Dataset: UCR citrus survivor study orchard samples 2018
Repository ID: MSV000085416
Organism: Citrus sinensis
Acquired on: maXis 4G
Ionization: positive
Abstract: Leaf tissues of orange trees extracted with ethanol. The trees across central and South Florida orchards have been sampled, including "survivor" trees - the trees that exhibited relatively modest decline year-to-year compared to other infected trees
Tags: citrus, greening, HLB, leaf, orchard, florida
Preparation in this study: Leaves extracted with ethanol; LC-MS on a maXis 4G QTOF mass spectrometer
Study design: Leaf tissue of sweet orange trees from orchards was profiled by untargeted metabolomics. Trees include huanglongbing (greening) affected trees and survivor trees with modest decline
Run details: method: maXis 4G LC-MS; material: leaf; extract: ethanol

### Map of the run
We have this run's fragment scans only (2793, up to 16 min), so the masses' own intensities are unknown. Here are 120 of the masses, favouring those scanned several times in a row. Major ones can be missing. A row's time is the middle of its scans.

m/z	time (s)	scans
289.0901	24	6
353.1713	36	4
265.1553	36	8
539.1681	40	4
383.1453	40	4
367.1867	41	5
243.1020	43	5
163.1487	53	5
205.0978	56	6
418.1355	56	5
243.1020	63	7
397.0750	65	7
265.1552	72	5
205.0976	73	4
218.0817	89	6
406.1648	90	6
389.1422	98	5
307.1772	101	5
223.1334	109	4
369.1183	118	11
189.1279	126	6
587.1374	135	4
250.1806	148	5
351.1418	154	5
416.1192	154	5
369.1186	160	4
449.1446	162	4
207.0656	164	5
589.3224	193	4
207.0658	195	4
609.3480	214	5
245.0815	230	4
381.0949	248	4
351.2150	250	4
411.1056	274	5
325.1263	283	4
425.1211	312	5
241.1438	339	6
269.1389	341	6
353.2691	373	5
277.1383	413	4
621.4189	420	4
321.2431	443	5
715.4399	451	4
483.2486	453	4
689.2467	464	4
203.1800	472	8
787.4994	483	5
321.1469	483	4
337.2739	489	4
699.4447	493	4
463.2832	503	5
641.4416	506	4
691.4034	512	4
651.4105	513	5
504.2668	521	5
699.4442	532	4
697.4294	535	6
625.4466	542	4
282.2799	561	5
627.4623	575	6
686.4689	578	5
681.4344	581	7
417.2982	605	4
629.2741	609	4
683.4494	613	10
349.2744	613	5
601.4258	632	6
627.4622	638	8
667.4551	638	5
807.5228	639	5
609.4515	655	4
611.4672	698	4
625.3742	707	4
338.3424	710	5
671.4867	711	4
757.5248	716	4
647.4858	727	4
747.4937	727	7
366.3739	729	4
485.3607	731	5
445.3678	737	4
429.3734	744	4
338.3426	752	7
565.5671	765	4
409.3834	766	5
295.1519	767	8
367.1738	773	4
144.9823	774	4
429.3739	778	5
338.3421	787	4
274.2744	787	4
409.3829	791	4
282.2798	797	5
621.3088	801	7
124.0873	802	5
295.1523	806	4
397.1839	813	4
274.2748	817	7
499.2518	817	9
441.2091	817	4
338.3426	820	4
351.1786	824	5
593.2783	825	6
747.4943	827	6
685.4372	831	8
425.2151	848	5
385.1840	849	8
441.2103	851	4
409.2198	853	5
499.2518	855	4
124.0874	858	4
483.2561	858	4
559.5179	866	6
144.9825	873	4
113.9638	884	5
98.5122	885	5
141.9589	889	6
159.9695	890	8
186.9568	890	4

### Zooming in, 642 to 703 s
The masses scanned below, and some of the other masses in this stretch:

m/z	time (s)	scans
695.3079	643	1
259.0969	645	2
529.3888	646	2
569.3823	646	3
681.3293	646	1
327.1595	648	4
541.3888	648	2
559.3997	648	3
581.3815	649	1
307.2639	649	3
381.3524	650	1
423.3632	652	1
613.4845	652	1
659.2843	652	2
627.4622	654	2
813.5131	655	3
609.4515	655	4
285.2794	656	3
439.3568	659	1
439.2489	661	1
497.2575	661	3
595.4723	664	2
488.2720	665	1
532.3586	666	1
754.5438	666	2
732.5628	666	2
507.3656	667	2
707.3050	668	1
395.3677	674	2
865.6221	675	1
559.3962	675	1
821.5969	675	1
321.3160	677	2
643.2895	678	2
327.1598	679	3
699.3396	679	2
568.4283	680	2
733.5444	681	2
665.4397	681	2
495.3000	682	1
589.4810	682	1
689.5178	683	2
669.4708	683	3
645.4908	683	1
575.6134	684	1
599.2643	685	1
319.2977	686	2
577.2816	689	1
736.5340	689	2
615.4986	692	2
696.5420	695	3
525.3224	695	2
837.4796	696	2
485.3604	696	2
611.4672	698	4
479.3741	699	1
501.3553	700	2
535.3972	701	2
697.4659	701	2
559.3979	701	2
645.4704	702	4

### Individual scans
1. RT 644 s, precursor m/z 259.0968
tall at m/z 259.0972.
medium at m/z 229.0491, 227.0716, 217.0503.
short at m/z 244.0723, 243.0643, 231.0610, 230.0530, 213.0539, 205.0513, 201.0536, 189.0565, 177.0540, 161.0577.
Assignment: Likely formula C15H14O4 ([M+H]+, ion C15H15O4+).
Ranked candidates for C15H14O4 [M+H]+: Xanthoxyletin, COc1c2c(cc3oc(=O)ccc13)OC(C)(C)C=C2: 0.24; 5-Methoxyseselin, COc1cc2c(c3oc(=O)ccc13)C=CC(C)(C)O2: 0.07; not listed: 0.69
Annotated peaks: m/z 177.0540 C10H9O3+ (C5H6O lost); m/z 213.0539 C13H9O3+ (C2H6O lost); m/z 217.0503 C12H9O4+ (C3H6 lost); m/z 229.0491 C13H9O4+ (C2H6 lost); m/z 243.0643 C14H11O4+ (CH4 lost); m/z 259.0972 C15H15O4+ precursor

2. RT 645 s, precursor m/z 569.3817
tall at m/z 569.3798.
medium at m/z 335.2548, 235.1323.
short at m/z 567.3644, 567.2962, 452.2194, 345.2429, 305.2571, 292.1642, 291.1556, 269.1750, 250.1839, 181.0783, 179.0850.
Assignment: Composition C33H54NaO6+; not identified further. Another ion of the same compound would help confirm this.
Annotated peaks: m/z 179.0850 C14H11+; m/z 235.1323 C14H19O3+; m/z 269.1750 C15H25O4+; m/z 335.2548 C19H36NaO3+; m/z 345.2429 C22H33O3+; m/z 569.3798 C33H54NaO6+ precursor

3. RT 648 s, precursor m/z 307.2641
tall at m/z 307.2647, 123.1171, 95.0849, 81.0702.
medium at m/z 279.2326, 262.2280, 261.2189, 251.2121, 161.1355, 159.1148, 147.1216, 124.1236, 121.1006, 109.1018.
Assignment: Composition C20H35O2+; not identified further.
Annotated peaks: m/z 81.0702 C6H9+; m/z 95.0849 C7H11+; m/z 109.1018 C8H13+; m/z 121.1006 C9H13+; m/z 123.1171 C9H15+; m/z 279.2326 C18H31O2+ (C2H4 lost); m/z 307.2647 C20H35O2+ precursor

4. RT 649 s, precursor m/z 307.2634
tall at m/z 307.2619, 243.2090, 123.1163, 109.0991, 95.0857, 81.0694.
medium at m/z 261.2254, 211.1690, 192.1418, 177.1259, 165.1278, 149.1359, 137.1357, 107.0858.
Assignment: Composition C20H35O2+; not identified further.

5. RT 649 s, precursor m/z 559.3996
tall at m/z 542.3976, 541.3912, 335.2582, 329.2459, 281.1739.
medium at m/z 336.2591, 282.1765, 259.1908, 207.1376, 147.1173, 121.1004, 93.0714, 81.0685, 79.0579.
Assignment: Tentative composition C34H55O6+.
Annotated peaks: m/z 121.1004 C9H13+; m/z 147.1173 C11H15+; m/z 207.1376 C13H19O2+; m/z 259.1908 C14H27O4+; m/z 281.1739 C16H25O4+; m/z 335.2582 C21H35O3+; m/z 541.3912 C34H53O5+ (H2O lost); m/z 542.3976 C34H54O5+•

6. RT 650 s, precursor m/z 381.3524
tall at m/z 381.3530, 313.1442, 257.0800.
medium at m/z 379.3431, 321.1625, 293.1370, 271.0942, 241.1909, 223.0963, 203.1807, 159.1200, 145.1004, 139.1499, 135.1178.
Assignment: Tentative composition C28H45+. This scan alone may not settle the call. Some main peaks are unassigned, so the spectrum may be mixed.

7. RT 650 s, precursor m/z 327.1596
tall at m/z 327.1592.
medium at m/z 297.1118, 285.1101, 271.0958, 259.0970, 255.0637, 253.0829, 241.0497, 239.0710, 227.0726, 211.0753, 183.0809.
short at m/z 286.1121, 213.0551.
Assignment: Likely formula C20H22O4 ([M+H]+, ion C20H23O4+).
Ranked candidates for C20H22O4 [M+H]+: Dentatin, C=CC(C)(C)c1c2c(c(OC)c3ccc(=O)oc13)C=CC(C)(C)O2: 0.29; C=CC(C)(C)c1c(OC)c2c(c3ccc(=O)oc13)OC(C)(C)C=C2: 0.17; not listed: 0.54
Annotated peaks: m/z 183.0809 C13H11O+; m/z 211.0753 C14H11O2+; m/z 213.0551 C13H9O3+; m/z 239.0710 C15H11O3+ (C5H12O lost); m/z 241.0497 C14H9O4+ (C6H14 lost); m/z 259.0970 C15H15O4+ (C5H8 lost); m/z 271.0958 C16H15O4+ (C4H8 lost); m/z 297.1118 C18H17O4+ (C2H6 lost); m/z 327.1592 C20H23O4+ precursor

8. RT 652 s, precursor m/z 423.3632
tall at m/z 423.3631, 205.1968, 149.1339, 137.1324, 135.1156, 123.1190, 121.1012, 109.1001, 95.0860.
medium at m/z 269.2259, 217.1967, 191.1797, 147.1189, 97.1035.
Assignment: Composition C30H47O+; not identified further.

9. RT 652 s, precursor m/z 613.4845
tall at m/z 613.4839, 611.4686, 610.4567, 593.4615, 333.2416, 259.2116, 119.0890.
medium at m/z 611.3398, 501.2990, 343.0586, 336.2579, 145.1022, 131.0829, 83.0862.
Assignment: Tentative composition C39H65O5+.

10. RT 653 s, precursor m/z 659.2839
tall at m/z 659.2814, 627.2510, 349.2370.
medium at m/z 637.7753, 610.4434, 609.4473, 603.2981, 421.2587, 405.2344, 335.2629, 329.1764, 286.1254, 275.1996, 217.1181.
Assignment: Tentative composition C36H44NaO10+. This scan alone may not settle the call.

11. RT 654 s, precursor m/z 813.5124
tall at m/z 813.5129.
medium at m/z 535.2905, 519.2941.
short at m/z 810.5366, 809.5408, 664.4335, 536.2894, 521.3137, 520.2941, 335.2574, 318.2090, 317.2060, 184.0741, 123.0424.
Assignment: Tentative composition C45H74NaO11+. This scan alone may not settle the call.
Annotated peaks: m/z 123.0424 C5H8NaO2+; m/z 535.2905 C29H43O9+; m/z 813.5129 C45H74NaO11+ precursor

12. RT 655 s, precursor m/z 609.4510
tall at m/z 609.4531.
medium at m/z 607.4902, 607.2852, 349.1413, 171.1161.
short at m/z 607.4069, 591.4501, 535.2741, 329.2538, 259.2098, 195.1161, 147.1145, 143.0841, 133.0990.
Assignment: Tentative composition C39H61O5+. This scan alone may not settle the call.

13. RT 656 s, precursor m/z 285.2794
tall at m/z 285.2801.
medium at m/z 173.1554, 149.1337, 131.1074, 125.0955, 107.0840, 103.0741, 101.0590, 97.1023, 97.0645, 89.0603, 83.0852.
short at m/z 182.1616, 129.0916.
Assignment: Composition C18H37O2+; not identified further.

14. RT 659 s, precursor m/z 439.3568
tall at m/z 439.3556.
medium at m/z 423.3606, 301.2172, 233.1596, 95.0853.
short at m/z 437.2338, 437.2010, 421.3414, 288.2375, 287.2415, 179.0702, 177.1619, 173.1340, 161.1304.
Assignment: Tentative composition C30H47O2+.

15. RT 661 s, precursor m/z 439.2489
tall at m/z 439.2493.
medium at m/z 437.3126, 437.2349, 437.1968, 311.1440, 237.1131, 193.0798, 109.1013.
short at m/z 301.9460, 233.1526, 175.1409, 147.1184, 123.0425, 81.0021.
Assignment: Tentative composition C27H35O5+.

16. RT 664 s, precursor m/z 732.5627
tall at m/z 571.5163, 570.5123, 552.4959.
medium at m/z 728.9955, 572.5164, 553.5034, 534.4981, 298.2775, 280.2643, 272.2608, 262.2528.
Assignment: Tentative composition C40H78NO10+. This scan alone may not settle the call.

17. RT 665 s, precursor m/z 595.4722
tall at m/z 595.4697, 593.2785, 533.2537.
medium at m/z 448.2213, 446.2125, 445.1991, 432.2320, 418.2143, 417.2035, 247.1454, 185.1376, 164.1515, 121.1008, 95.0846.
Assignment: Tentative composition C39H63O4+. This scan alone may not settle the call. Some main peaks are unassigned, so the spectrum may be mixed.

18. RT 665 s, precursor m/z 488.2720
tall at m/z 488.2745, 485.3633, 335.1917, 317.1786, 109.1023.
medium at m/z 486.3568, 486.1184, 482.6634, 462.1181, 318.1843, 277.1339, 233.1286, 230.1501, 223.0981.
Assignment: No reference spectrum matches. No confident formula.

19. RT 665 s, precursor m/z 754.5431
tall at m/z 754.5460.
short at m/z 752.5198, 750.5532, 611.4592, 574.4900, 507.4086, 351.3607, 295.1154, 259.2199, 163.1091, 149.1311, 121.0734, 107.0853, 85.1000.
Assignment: Tentative composition C40H77NNaO10+. This scan alone may not settle the call.

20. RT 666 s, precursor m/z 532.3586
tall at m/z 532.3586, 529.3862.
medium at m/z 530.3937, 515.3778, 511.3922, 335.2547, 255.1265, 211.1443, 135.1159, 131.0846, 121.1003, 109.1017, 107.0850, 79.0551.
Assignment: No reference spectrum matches. No confident formula. By mass alone: 109.1017 C8H13+, 107.0850 C8H11+.

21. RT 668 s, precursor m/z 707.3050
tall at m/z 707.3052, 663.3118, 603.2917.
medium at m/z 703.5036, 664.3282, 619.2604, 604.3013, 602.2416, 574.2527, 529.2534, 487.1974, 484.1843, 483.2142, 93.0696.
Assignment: Tentative composition C37H48NaO12+. This scan alone may not settle the call.
Annotated peaks: m/z 93.0696 C7H9+; m/z 483.2142 C29H32NaO5+; m/z 484.1843 C28H29NaO6+•; m/z 487.1974 C26H31O9+; m/z 574.2527 C32H39NaO8+•; m/z 603.2917 C34H44NaO8+; m/z 663.3118 C36H48NaO10+ (CO2 lost); m/z 707.3052 C37H48NaO12+ precursor

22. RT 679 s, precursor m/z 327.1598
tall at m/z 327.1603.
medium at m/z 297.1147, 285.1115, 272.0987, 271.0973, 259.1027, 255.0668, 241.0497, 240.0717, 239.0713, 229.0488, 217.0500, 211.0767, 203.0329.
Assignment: Likely formula C20H22O4 ([M+H]+, ion C20H23O4+).
Ranked candidates for C20H22O4 [M+H]+: Dentatin, C=CC(C)(C)c1c2c(c(OC)c3ccc(=O)oc13)C=CC(C)(C)O2: 0.29; C=CC(C)(C)c1c(OC)c2c(c3ccc(=O)oc13)OC(C)(C)C=C2: 0.17; not listed: 0.54
Annotated peaks: m/z 217.0500 C12H9O4+; m/z 229.0488 C13H9O4+ (C7H14 lost); m/z 239.0713 C15H11O3+ (C5H12O lost); m/z 241.0497 C14H9O4+ (C6H14 lost); m/z 271.0973 C16H15O4+ (C4H8 lost); m/z 285.1115 C17H17O4+ (C3H6 lost); m/z 327.1603 C20H23O4+ precursor

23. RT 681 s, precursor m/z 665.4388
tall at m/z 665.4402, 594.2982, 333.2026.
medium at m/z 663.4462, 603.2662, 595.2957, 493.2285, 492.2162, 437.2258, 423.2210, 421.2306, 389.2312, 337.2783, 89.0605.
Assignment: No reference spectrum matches. No confident formula. By mass alone: 89.0605 C4H9O2+.

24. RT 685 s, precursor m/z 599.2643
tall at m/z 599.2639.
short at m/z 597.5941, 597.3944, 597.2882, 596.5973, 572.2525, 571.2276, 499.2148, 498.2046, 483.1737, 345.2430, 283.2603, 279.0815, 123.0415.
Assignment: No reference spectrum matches. No confident formula. Losses from the precursor: HCN to 572.2525.

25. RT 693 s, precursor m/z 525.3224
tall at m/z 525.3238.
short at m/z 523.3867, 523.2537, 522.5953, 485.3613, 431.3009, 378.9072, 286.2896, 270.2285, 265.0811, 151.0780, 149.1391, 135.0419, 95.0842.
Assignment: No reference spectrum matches. No confident formula.

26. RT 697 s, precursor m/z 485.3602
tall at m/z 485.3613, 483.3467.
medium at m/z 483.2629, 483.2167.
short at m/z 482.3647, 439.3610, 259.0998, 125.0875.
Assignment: Tentative composition C29H50NaO4+. Another ion of the same compound would help confirm this.

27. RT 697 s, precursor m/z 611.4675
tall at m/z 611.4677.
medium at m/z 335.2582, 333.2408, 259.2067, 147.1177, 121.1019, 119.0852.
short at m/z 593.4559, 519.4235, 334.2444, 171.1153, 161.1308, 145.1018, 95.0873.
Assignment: Composition C39H63O5+; not identified further.
Annotated peaks: m/z 119.0852 C9H11+; m/z 121.1019 C9H13+; m/z 145.1018 C11H13+; m/z 147.1177 C11H15+; m/z 259.2067 C18H27O+; m/z 335.2582 C21H35O3+; m/z 593.4559 C39H61O4+ (H2O lost); m/z 611.4677 C39H63O5+ precursor

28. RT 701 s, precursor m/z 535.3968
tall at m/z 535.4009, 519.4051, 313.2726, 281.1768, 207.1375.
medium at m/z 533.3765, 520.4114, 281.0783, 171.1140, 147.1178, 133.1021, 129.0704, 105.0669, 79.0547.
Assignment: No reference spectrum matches. No confident formula. By mass alone: 129.0704 C10H9+, 79.0547 C6H7+.

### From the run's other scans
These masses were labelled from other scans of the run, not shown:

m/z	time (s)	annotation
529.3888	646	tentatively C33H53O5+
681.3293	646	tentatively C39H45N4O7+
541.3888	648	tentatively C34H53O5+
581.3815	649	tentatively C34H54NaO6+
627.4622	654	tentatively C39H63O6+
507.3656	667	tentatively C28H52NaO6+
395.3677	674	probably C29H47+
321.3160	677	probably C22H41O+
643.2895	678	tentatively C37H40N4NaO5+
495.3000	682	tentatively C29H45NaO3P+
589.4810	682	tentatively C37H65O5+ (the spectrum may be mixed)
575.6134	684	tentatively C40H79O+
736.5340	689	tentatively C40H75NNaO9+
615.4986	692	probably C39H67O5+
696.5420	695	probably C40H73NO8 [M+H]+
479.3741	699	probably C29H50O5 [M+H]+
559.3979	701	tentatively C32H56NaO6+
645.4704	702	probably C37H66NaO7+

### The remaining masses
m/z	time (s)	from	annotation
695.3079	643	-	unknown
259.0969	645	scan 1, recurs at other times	probably C15H14O4 [M+H]+ (perhaps background, or a peak's tail)
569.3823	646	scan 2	probably C33H54NaO6+
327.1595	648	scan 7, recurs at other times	probably C20H22O4 [M+H]+ (perhaps background, or a peak's tail)
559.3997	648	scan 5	tentatively C34H55O6+
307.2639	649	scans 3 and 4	C20H35O2+
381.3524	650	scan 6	tentatively C28H45+ (the spectrum may be mixed)
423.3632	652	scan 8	probably C30H47O+
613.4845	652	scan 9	tentatively C39H65O5+
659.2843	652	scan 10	tentatively C36H44NaO10+
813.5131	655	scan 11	tentatively C45H74NaO11+
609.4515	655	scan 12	tentatively C39H61O5+
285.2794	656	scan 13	probably C18H37O2+
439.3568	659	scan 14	tentatively C30H47O2+
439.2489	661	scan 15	tentatively C27H35O5+
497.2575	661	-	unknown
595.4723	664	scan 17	tentatively C39H63O4+ (the spectrum may be mixed)
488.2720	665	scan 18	unknown
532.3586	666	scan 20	unknown
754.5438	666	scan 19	tentatively C40H77NNaO10+
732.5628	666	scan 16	tentatively C40H78NO10+
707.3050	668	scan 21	tentatively C37H48NaO12+
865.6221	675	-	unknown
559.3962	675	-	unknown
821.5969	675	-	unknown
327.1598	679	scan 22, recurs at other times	probably C20H22O4 [M+H]+ (perhaps background, or a peak's tail)
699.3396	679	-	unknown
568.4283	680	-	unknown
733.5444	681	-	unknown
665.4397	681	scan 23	unknown
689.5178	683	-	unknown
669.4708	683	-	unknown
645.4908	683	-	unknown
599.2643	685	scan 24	unknown
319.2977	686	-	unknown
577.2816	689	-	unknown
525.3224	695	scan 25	unknown
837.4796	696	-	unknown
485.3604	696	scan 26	tentatively C29H50NaO4+
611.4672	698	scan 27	C39H63O5+
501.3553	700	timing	probably [M+Na]+ of the molecule that gives 479.3741 (C29H50O5)
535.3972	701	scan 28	unknown
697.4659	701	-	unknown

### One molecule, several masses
- At 699 s, 2 masses probably come from one molecule, C29H50O5: 479.3741 [M+H]+ and 501.3553 [M+Na]+.